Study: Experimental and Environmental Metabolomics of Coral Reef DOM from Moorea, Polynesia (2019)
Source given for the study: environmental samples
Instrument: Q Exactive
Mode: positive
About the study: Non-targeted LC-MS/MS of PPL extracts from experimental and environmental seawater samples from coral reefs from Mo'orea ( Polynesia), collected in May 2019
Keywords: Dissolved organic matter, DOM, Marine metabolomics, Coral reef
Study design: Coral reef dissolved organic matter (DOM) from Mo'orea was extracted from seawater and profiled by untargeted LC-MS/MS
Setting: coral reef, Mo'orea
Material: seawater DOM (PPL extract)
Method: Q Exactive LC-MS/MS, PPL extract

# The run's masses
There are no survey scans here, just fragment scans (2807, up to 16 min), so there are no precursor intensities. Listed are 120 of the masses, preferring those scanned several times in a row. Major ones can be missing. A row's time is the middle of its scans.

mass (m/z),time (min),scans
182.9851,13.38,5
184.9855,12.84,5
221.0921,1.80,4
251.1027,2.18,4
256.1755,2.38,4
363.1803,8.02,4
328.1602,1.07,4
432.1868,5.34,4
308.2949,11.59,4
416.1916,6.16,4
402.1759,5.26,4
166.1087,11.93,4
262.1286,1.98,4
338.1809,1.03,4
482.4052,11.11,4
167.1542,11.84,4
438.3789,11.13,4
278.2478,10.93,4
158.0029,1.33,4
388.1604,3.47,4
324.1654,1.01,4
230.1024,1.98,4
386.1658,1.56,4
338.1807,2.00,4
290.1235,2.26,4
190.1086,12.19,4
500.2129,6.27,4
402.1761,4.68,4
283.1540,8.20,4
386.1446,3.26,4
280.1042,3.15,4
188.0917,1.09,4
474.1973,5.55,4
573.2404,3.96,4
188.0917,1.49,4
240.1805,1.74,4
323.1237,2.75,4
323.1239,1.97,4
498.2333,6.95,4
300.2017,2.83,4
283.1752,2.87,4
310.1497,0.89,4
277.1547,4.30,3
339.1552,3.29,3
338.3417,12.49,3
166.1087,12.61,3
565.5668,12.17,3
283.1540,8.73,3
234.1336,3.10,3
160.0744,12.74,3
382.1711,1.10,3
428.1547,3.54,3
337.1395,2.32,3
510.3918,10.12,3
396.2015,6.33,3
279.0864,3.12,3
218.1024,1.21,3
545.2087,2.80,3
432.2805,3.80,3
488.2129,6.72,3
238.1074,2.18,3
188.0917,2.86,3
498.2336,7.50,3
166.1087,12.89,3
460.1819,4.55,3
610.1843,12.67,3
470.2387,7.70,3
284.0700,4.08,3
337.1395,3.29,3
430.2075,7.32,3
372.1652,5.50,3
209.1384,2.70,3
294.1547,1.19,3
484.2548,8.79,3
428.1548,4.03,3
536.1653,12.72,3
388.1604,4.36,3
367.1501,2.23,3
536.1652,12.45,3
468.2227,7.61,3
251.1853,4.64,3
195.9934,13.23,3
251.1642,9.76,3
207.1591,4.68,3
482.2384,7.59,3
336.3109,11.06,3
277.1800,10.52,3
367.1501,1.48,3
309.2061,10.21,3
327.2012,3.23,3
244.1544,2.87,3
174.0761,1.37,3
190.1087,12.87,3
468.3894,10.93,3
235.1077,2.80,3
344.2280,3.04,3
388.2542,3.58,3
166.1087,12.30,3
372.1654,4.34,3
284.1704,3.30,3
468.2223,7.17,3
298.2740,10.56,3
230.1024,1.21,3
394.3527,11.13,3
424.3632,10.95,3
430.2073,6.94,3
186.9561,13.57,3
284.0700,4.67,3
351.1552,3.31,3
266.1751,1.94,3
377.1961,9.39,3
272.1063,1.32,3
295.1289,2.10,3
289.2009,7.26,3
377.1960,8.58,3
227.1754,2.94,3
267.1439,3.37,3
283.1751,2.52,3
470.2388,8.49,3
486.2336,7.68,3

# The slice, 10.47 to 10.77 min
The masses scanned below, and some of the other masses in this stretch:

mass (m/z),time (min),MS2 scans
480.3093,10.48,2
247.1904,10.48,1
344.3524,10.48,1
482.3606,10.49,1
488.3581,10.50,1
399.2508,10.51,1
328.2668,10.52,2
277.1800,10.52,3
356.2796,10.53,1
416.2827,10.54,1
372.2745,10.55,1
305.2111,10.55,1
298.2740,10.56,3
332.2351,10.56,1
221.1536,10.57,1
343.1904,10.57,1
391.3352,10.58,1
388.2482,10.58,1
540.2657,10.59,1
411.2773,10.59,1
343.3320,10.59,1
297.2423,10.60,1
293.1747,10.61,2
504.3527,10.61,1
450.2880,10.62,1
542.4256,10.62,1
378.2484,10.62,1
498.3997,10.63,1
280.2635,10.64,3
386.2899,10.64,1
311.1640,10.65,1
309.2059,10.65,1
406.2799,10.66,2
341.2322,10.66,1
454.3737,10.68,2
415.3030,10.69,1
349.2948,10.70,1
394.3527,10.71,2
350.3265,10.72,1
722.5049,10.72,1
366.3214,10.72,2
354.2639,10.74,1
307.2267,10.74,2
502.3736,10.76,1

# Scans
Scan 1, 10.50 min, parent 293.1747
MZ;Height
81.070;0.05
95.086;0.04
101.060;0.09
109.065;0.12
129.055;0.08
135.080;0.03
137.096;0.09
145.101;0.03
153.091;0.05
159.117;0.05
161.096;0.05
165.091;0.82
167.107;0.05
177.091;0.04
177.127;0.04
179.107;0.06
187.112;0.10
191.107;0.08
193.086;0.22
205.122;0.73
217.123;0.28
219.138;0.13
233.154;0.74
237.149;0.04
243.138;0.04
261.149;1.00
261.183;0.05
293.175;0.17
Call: Ion formula C17H25O4+; adduct and structure open. Confidence 0.99.
Annotated peaks: 293.175 precursor; 261.149 C16H21O3+ (CH4O lost); 233.154 C15H21O2+ (C2H4O2 lost); 219.138 C14H19O2+ (C3H6O2 lost); 217.123 C14H17O2+ (C3H8O2 lost); 205.122 C13H17O2+ (C4H8O2 lost); 193.086 C11H13O3+; 191.107 C12H15O2+; 187.112 C13H15O+; 179.107 C11H15O2+; 177.127 C12H17O+; 177.091 C11H13O2+; 167.107 C10H15O2+; 165.091 C10H13O2+; 161.096 C11H13O+; 159.117 C12H15+; 153.091 C9H13O2+; 137.096 C9H13O+; 129.055 C6H9O3+; 109.065 C7H9O+; 101.060 C5H9O2+; 81.070 C6H9+
Candidates for C17H24O4 [M+H]+, with the chance of each: COC(=O)CCC(C)CCC1=C(C)C(=O)C(C)=C(C)C1=O, p=0.09; CC(=O)OCCC1(C)CCc2c(C)c(O)c(C)c(C)c2O1, p=0.09; COC(=O)CCC1(C)CCc2c(C)c(O)c(C)c(C)c2O1 (in silico), p=0.05; COC(=O)CC1(C)CCc2c(C)c(OC)c(C)c(C)c2O1, p=0.04; COC(=O)CCC(C)=CCc1cc(O)c(C)c(C)c1OC, p=0.04; not listed, p=0.69

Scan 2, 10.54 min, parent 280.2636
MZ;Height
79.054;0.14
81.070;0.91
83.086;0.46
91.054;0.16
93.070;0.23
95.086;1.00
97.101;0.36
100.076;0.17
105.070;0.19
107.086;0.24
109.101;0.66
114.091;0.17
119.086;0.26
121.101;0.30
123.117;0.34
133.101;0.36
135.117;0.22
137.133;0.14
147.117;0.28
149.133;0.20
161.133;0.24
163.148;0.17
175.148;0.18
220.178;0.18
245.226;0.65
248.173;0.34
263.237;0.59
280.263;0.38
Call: Ion formula C18H34NO+; adduct and structure open. Confidence 0.99. Class: Fatty Acyls.
Annotated peaks: 280.263 precursor; 263.237 C18H31O+ (NH3 lost); 245.226 C18H29+ (H2O + NH3 lost); 163.148 C12H19+; 149.133 C11H17+; 147.117 C11H15+; 137.133 C10H17+; 135.117 C10H15+; 133.101 C10H13+; 123.117 C9H15+; 121.101 C9H13+; 119.086 C9H11+; 114.091 C6H12NO+; 109.101 C8H13+; 107.086 C8H11+; 105.070 C8H9+; 100.076 C5H10NO+; 97.101 C7H13+; 95.086 C7H11+; 93.070 C7H9+; 91.054 C7H7+; 83.086 C6H11+; 81.070 C6H9+; 79.054 C6H7+

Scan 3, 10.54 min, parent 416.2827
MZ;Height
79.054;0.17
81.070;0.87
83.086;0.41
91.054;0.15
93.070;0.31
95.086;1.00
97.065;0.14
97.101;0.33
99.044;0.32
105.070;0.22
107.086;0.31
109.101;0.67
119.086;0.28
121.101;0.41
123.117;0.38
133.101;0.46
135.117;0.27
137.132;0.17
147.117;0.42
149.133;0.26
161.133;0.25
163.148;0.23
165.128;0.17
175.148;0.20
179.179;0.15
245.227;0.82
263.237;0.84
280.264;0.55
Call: Ion C22H42NO4S+, likely [M+H]+ of C22H41NO4S; structure open. Confidence 0.92.
Annotated peaks: 280.264 C18H34NO+; 263.237 C18H31O+; 245.227 C18H29+; 179.179 C13H23+; 175.148 C13H19+; 165.128 C11H17O+; 163.148 C12H19+; 161.133 C12H17+; 149.133 C11H17+; 147.117 C11H15+; 137.132 C10H17+; 135.117 C10H15+; 133.101 C10H13+; 123.117 C9H15+; 121.101 C9H13+; 119.086 C9H11+; 109.101 C8H13+; 107.086 C8H11+; 105.070 C8H9+; 99.044 C5H7O2+; 97.101 C7H13+; 97.065 C6H9O+; 95.086 C7H11+; 93.070 C7H9+; 91.054 C7H7+; 83.086 C6H11+; 81.070 C6H9+; 79.054 C6H7+

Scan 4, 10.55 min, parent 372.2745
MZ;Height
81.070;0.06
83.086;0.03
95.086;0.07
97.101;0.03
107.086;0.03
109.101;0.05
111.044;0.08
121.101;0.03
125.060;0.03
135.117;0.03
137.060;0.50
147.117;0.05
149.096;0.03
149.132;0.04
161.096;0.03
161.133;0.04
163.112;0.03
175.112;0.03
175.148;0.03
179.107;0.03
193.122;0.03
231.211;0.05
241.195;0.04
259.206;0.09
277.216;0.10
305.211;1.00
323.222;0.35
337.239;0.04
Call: Ion C20H38NO5+, likely [M+NH4]+ of C20H34O5; structure open. Confidence 0.99.
Annotated peaks: 323.222 C19H31O4+; 305.211 C19H29O3+; 277.216 C18H29O2+; 259.206 C18H27O+; 241.195 C18H25+; 231.211 C17H27+; 161.133 C12H17+; 147.117 C11H15+; 137.060 C8H9O2+; 111.044 C6H7O2+; 109.101 C8H13+; 95.086 C7H11+; 81.070 C6H9+
Candidates for C20H34O5 [M+NH4]+, with the chance of each: COC(=O)CCCCCCCCCCCCC1(O)OC(=O)C(C)=C1C, p=0.08; COC1(CCCCCCCCCCCCC(=O)O)OC(=O)C(C)=C1C (in silico), p=0.07; not listed, p=0.85

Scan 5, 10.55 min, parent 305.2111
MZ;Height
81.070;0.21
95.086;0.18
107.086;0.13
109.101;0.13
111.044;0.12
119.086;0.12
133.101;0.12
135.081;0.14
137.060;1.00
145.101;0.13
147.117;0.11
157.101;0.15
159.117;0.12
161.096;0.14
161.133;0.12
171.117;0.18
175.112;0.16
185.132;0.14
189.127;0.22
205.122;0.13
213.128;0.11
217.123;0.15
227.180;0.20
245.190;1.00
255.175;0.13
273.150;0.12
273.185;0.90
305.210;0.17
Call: Ion formula C19H29O3+; adduct and structure open. Confidence 1.00.
Annotated peaks: 305.210 precursor; 273.185 C18H25O2+ (CH4O lost); 255.175 C18H23O+; 245.190 C17H25O+ (C2H4O2 lost); 227.180 C17H23+ (C2H6O3 lost); 217.123 C14H17O2+ (C5H12O lost); 205.122 C13H17O2+; 189.127 C13H17O+; 185.132 C14H17+; 175.112 C12H15O+; 171.117 C13H15+; 161.133 C12H17+; 161.096 C11H13O+; 159.117 C12H15+; 157.101 C12H13+; 147.117 C11H15+; 145.101 C11H13+; 137.060 C8H9O2+; 135.081 C9H11O+; 133.101 C10H13+; 119.086 C9H11+; 111.044 C6H7O2+; 109.101 C8H13+; 107.086 C8H11+; 95.086 C7H11+; 81.070 C6H9+

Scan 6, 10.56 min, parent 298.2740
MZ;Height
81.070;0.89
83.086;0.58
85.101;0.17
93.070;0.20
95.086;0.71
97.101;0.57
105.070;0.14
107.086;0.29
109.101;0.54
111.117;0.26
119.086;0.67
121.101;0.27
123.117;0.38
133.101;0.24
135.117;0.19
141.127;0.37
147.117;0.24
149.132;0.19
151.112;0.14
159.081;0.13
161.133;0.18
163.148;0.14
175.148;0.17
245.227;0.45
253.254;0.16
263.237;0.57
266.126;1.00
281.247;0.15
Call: Ion formula C18H36NO2+; adduct and structure open. Confidence 1.00. Class: Fatty Acyls.
Annotated peaks: 281.247 C18H33O2+ (NH3 lost); 263.237 C18H31O+ (H2O + NH3 lost); 245.227 C18H29+ (2 H2O + NH3 lost); 163.148 C12H19+; 161.133 C12H17+; 151.112 C10H15O+; 149.132 C11H17+; 147.117 C11H15+; 141.127 C9H17O+; 135.117 C10H15+; 133.101 C10H13+; 123.117 C9H15+; 121.101 C9H13+; 119.086 C9H11+; 111.117 C8H15+; 109.101 C8H13+; 107.086 C8H11+; 105.070 C8H9+; 97.101 C7H13+; 95.086 C7H11+; 93.070 C7H9+; 85.101 C6H13+; 83.086 C6H11+; 81.070 C6H9+
Candidates for C18H35NO2 [M+H]+, with the chance of each: CCCCCCCCCC(=O)CCCCCCCC(N)=O (in silico), p=0.17; 8-(3-octyloxiran-2-yl)octanamide, CCCCCCCCC1OC1CCCCCCCC(N)=O, p=0.04; not listed, p=0.79

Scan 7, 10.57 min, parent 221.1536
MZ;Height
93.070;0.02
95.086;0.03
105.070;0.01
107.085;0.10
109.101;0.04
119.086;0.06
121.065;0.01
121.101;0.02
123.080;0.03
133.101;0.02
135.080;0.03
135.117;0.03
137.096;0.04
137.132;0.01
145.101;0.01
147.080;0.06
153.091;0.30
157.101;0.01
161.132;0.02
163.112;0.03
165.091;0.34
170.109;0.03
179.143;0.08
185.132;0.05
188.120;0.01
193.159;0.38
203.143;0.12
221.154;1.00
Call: Ion formula C14H21O2+; adduct and structure open. Confidence 1.00.
Annotated peaks: 221.154 precursor; 203.143 C14H19O+ (H2O lost); 193.159 C13H21O+ (CO lost); 185.132 C14H17+ (2 H2O lost); 179.143 C12H19O+ (C2H2O lost); 165.091 C10H13O2+ (C4H8 lost); 163.112 C11H15O+ (C3H6O lost); 161.132 C12H17+ (C2H4O2 lost); 153.091 C9H13O2+ (C5H8 lost); 147.080 C10H11O+ (C4H10O lost); 137.096 C9H13O+ (C5H8O lost); 135.117 C10H15+ (C4H6O2 lost); 135.080 C9H11O+ (C5H10O lost); 133.101 C10H13+ (C4H8O2 lost); 123.080 C8H11O+ (C6H10O lost); 121.101 C9H13+; 119.086 C9H11+; 109.101 C8H13+; 107.085 C8H11+; 95.086 C7H11+; 93.070 C7H9+

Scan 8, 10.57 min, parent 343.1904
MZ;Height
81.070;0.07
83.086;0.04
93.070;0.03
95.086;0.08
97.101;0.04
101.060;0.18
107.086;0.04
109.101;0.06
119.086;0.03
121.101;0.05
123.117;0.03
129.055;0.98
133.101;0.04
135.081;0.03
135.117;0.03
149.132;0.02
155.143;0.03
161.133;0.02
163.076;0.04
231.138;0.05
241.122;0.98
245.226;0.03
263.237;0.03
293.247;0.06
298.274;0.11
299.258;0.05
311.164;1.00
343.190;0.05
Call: Ion C21H27O4+, likely [M+H]+ of C21H26O4; structure open. Confidence 0.94.
Annotated peaks: 343.190 precursor; 311.164 C20H23O3+ (CH4O lost); 241.122 C16H17O2+; 231.138 C15H19O2+; 133.101 C10H13+; 129.055 C6H9O3+; 121.101 C9H13+; 109.101 C8H13+; 107.086 C8H11+; 101.060 C5H9O2+; 95.086 C7H11+; 83.086 C6H11+; 81.070 C6H9+

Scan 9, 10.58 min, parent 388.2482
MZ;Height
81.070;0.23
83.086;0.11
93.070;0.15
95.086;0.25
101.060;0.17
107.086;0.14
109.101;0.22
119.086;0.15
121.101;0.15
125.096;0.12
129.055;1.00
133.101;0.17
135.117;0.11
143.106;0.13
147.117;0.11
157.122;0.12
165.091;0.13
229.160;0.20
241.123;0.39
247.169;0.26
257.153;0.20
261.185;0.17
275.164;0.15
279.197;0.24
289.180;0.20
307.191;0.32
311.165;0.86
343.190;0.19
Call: Ion formula probably C23H34NO4+. Confidence 0.81.
Annotated peaks: 343.190 C21H27O4+ (C2H7N lost); 311.165 C20H23O3+; 307.191 C18H27O4+ (C5H7N lost); 289.180 C18H25O3+ (C5H9NO lost); 275.164 C17H23O3+; 261.185 C17H25O2+; 257.153 C17H21O2+; 247.169 C16H23O2+; 241.123 C16H17O2+; 229.160 C16H21O+; 165.091 C10H13O2+; 157.122 C9H17O2+; 147.117 C11H15+; 143.106 C8H15O2+; 135.117 C10H15+; 133.101 C10H13+; 129.055 C6H9O3+; 125.096 C8H13O+; 121.101 C9H13+; 119.086 C9H11+; 109.101 C8H13+; 107.086 C8H11+; 101.060 C5H9O2+; 95.086 C7H11+; 93.070 C7H9+; 83.086 C6H11+; 81.070 C6H9+

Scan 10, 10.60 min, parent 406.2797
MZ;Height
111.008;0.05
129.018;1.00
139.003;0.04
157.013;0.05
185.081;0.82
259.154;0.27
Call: Ion C20H40NO7+, likely [M+NH4]+ of C20H36O7; structure open. Confidence 0.99. Class: Carboxylic acids and derivatives.
Annotated peaks: 259.154 C13H23O5+; 185.081 C9H13O4+; 157.013 C6H5O5+; 129.018 C5H5O4+; 111.008 C5H3O3+
Candidates for C20H36O7 [M+NH4]+, with the chance of each: CCCCCCOC(=O)C(O)(CC(=O)OCCCC)CC(=O)OCCCC, p=0.28; CCCCCCOC(=O)CC(O)(CC(=O)OCCCC)C(=O)OCCCC (in silico), p=0.15; tributyl 2-ethoxypropane-1,2,3-tricarboxylate, CCCCOC(=O)CC(CC(=O)OCCCC)(OCC)C(=O)OCCCC, p=0.04; not listed, p=0.53

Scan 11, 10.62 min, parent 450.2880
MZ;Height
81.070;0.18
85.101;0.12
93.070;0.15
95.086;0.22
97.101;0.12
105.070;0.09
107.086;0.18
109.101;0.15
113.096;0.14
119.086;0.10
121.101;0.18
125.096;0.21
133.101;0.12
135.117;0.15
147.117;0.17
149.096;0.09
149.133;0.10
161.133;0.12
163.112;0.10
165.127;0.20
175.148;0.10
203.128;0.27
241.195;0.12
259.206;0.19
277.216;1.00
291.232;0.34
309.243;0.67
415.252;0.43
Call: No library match. Tentative formulas, best first: C22H44NO6S+ 0.17. Losses from the precursor: H2O + NH3 to 415.252. Fragments with one fitting formula: 165.127 C11H17O+, 163.112 C11H15O+, 161.133 C12H17+, 149.133 C11H17+, 149.096 C10H13O+, 147.117 C11H15+, 135.117 C10H15+, 133.101 C10H13+, 125.096 C8H13O+, 121.101 C9H13+, 119.086 C9H11+, 113.096 C7H13O+, 109.101 C8H13+, 107.086 C8H11+, 105.070 C8H9+, 97.101 C7H13+, 95.086 C7H11+, 93.070 C7H9+, 85.101 C6H13+, 81.070 C6H9+.

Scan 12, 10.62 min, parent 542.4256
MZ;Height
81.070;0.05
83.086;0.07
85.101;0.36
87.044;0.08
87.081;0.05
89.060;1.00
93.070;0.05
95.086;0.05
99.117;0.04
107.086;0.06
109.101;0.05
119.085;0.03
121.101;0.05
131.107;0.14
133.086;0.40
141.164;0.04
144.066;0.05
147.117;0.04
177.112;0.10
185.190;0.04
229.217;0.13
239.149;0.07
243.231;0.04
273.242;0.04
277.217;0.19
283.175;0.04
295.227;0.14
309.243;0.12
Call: Ion C27H60NO9+, likely [M+NH4]+ of C27H56O9; structure open. Confidence 0.94. Class: Organooxygen compounds.
Annotated peaks: 295.227 C18H31O3+; 283.175 C12H27O7+; 277.217 C18H29O2+; 273.242 C16H33O3+; 239.149 C10H23O6+; 229.217 C14H29O2+; 185.190 C12H25O+; 177.112 C8H17O4+; 133.086 C6H13O3+; 131.107 C7H15O2+; 121.101 C9H13+; 109.101 C8H13+; 107.086 C8H11+; 99.117 C7H15+; 95.086 C7H11+; 93.070 C7H9+; 89.060 C4H9O2+; 87.081 C5H11O+; 87.044 C4H7O2+; 85.101 C6H13+; 83.086 C6H11+; 81.070 C6H9+

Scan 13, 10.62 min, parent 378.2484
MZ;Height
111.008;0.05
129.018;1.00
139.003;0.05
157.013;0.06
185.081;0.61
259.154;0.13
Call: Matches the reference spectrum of Tributyl citrate. Formula C18H32O7, ion [M+NH4]+, structure CCCCOC(=O)CC(O)(CC(=O)OCCCC)C(=O)OCCCC. (Organic acids and derivatives / Carboxylic acids and derivatives).
Annotated peaks: 259.154 C13H23O5+; 185.081 C9H13O4+; 157.013 C6H5O5+; 129.018 C5H5O4+; 111.008 C5H3O3+

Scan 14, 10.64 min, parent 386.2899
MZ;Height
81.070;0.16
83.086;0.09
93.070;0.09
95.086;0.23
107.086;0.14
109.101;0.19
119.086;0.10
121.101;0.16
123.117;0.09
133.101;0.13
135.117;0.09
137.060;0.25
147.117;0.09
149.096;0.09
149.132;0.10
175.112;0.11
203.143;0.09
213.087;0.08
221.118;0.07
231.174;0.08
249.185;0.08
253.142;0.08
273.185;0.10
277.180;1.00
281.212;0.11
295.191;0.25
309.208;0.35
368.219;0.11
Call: Ion formula probably C21H40NO5+. Another ion of the same compound would help confirm this.

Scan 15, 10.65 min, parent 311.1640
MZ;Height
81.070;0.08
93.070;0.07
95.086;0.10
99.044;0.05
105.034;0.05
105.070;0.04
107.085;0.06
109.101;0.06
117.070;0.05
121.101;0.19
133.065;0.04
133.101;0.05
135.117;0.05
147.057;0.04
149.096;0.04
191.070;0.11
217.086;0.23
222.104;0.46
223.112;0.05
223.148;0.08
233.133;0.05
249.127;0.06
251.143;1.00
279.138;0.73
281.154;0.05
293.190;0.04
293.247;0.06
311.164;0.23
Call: Ion formula C20H23O3+; adduct and structure open. Confidence 0.99.
Annotated peaks: 311.164 precursor; 281.154 C19H21O2+ (CH2O lost); 279.138 C19H19O2+ (CH4O lost); 251.143 C18H19O+ (C2H4O2 lost); 249.127 C18H17O+ (C2H6O2 lost); 233.133 C18H17+ (C2H6O3 lost); 223.148 C17H19+ (C3H4O3 lost); 223.112 C16H15O+ (C4H8O2 lost); 222.104 C16H14O+•; 217.086 C13H13O3+ (C7H10 lost); 191.070 C11H11O3+; 149.096 C10H13O+; 135.117 C10H15+; 133.101 C10H13+; 133.065 C9H9O+; 121.101 C9H13+; 117.070 C9H9+; 109.101 C8H13+; 107.085 C8H11+; 105.070 C8H9+; 105.034 C7H5O+; 99.044 C5H7O2+; 95.086 C7H11+; 93.070 C7H9+; 81.070 C6H9+

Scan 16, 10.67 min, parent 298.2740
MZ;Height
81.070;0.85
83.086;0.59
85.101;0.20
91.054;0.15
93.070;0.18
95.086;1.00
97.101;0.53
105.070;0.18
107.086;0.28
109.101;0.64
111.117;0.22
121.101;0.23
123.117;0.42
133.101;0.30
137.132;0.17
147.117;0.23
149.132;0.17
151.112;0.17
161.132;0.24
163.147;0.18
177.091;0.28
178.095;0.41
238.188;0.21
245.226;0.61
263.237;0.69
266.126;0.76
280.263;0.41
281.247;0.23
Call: Ion formula C18H36NO2+; adduct and structure open. Confidence 1.00.
Annotated peaks: 281.247 C18H33O2+ (NH3 lost); 280.263 C18H34NO+ (H2O lost); 263.237 C18H31O+ (H2O + NH3 lost); 245.226 C18H29+ (2 H2O + NH3 lost); 161.132 C12H17+; 151.112 C10H15O+; 149.132 C11H17+; 147.117 C11H15+; 137.132 C10H17+; 133.101 C10H13+; 123.117 C9H15+; 121.101 C9H13+; 111.117 C8H15+; 109.101 C8H13+; 107.086 C8H11+; 105.070 C8H9+; 97.101 C7H13+; 95.086 C7H11+; 93.070 C7H9+; 91.054 C7H7+; 85.101 C6H13+; 83.086 C6H11+; 81.070 C6H9+

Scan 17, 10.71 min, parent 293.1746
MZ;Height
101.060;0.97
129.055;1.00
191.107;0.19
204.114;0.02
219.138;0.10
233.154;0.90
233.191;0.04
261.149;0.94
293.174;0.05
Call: Ion C17H25O4+, likely [M+H]+ of C17H24O4; structure open. Confidence 1.00.
Annotated peaks: 293.174 precursor; 261.149 C16H21O3+ (CH4O lost); 233.154 C15H21O2+ (C2H4O2 lost); 219.138 C14H19O2+ (C3H6O2 lost); 191.107 C12H15O2+; 129.055 C6H9O3+; 101.060 C5H9O2+
Candidates for C17H24O4 [M+H]+, with the chance of each: COC(=O)CCCC(=O)c1cc(C(C)C)c(OC)cc1C, p=0.11; methyl 5-(4-ethoxy-2,3,6-trimethylphenyl)-5-oxopentanoate, CCOc1cc(C)c(C(=O)CCCC(=O)OC)c(C)c1C, p=0.06; not listed, p=0.83

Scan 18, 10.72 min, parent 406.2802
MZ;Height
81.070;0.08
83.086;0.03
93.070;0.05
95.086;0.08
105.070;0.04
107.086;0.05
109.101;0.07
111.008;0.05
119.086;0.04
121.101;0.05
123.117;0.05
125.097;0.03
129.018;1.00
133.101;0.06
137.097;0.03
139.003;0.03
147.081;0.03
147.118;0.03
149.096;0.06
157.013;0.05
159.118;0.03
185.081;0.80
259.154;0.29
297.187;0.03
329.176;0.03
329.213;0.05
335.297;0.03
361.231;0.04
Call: Ion C20H40NO7+, likely [M+NH4]+ of C20H36O7; structure open. Confidence 0.94. Class: Carboxylic acids and derivatives.
Annotated peaks: 259.154 C13H23O5+; 185.081 C9H13O4+; 157.013 C6H5O5+; 149.096 C10H13O+; 133.101 C10H13+; 129.018 C5H5O4+; 123.117 C9H15+; 121.101 C9H13+; 119.086 C9H11+; 111.008 C5H3O3+; 109.101 C8H13+; 107.086 C8H11+; 95.086 C7H11+; 93.070 C7H9+; 81.070 C6H9+
Candidates for C20H36O7 [M+NH4]+, with the chance of each: CCCCCCOC(=O)C(O)(CC(=O)OCCCC)CC(=O)OCCCC, p=0.28; CCCCCCOC(=O)CC(O)(CC(=O)OCCCC)C(=O)OCCCC (in silico), p=0.15; tributyl 2-ethoxypropane-1,2,3-tricarboxylate, CCCCOC(=O)CC(CC(=O)OCCCC)(OCC)C(=O)OCCCC, p=0.04; not listed, p=0.53

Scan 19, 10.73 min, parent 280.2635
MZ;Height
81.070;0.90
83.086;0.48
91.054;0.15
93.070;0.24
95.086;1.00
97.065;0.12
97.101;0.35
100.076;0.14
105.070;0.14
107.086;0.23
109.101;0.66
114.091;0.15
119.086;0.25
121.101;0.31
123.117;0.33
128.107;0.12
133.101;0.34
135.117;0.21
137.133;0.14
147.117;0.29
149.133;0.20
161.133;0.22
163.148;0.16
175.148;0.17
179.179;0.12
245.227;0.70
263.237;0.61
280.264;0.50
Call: Ion formula C18H34NO+; adduct and structure open. Confidence 0.99. Class: Fatty Acyls.
Annotated peaks: 280.264 precursor; 263.237 C18H31O+ (NH3 lost); 245.227 C18H29+ (H2O + NH3 lost); 179.179 C13H23+; 163.148 C12H19+; 149.133 C11H17+; 147.117 C11H15+; 137.133 C10H17+; 135.117 C10H15+; 133.101 C10H13+; 128.107 C7H14NO+; 123.117 C9H15+; 121.101 C9H13+; 119.086 C9H11+; 114.091 C6H12NO+; 109.101 C8H13+; 107.086 C8H11+; 105.070 C8H9+; 100.076 C5H10NO+; 97.101 C7H13+; 97.065 C6H9O+; 95.086 C7H11+; 93.070 C7H9+; 91.054 C7H7+; 83.086 C6H11+; 81.070 C6H9+

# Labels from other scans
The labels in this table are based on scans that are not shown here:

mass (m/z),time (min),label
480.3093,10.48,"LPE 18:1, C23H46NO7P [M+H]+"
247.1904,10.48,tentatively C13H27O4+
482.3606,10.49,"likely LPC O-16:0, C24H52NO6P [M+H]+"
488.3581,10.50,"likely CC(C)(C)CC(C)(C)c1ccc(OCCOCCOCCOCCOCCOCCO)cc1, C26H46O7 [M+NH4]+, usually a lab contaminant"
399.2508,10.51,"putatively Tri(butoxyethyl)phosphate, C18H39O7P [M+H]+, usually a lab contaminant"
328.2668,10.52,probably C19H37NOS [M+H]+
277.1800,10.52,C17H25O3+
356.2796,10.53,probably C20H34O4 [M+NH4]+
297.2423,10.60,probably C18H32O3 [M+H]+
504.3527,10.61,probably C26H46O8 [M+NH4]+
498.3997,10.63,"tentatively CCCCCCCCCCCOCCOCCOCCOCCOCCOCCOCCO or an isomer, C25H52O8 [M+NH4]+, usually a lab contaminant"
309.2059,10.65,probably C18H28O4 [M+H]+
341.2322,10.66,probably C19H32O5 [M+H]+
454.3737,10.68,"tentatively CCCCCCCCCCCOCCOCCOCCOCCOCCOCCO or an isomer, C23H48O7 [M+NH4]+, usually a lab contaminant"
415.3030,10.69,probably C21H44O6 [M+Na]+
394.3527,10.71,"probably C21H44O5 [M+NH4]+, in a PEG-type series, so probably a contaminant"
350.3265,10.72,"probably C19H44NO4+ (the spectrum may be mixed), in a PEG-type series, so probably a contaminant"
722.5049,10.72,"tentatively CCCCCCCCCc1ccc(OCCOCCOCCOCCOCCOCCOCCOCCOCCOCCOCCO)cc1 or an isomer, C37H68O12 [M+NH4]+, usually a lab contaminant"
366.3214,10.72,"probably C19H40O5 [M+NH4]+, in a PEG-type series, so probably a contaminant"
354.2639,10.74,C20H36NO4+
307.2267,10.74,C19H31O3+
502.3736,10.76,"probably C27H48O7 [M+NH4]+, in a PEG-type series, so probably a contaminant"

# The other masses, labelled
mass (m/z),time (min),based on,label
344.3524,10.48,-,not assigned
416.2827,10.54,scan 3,probably C22H41NO4S [M+H]+
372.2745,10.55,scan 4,probably C20H34O5 [M+NH4]+
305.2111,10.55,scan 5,C19H29O3+
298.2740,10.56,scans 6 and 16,C18H36NO2+
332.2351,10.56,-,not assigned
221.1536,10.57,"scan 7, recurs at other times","C14H21O2+ (perhaps background, or a peak's tail)"
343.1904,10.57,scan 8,probably C21H26O4 [M+H]+
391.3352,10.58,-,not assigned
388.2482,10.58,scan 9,tentatively C23H34NO4+
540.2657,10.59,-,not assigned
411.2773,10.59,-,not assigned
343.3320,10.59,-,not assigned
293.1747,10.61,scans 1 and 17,probably C17H24O4 [M+H]+
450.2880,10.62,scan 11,not assigned
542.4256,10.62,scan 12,"probably C27H56O9 [M+NH4]+, in a PEG-type series, so probably a contaminant"
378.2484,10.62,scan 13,"putatively Tributyl citrate, C18H32O7 [M+NH4]+, usually a lab contaminant"
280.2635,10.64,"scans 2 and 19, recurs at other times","C18H34NO+ (perhaps background, or a peak's tail)"
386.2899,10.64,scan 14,tentatively C21H40NO5+
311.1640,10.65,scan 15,C20H23O3+
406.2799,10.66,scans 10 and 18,probably C20H36O7 [M+NH4]+
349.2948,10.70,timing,"probably [M+H]+ of the molecule that gives 366.3214 (C19H40O5), in a PEG-type series, so probably a contaminant"

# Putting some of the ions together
- At 10.72 min, 2 masses probably come from one molecule, C19H40O5, in a PEG-type series, so probably a contaminant: 366.3214 [M+NH4]+ and 349.2948 [M+H]+.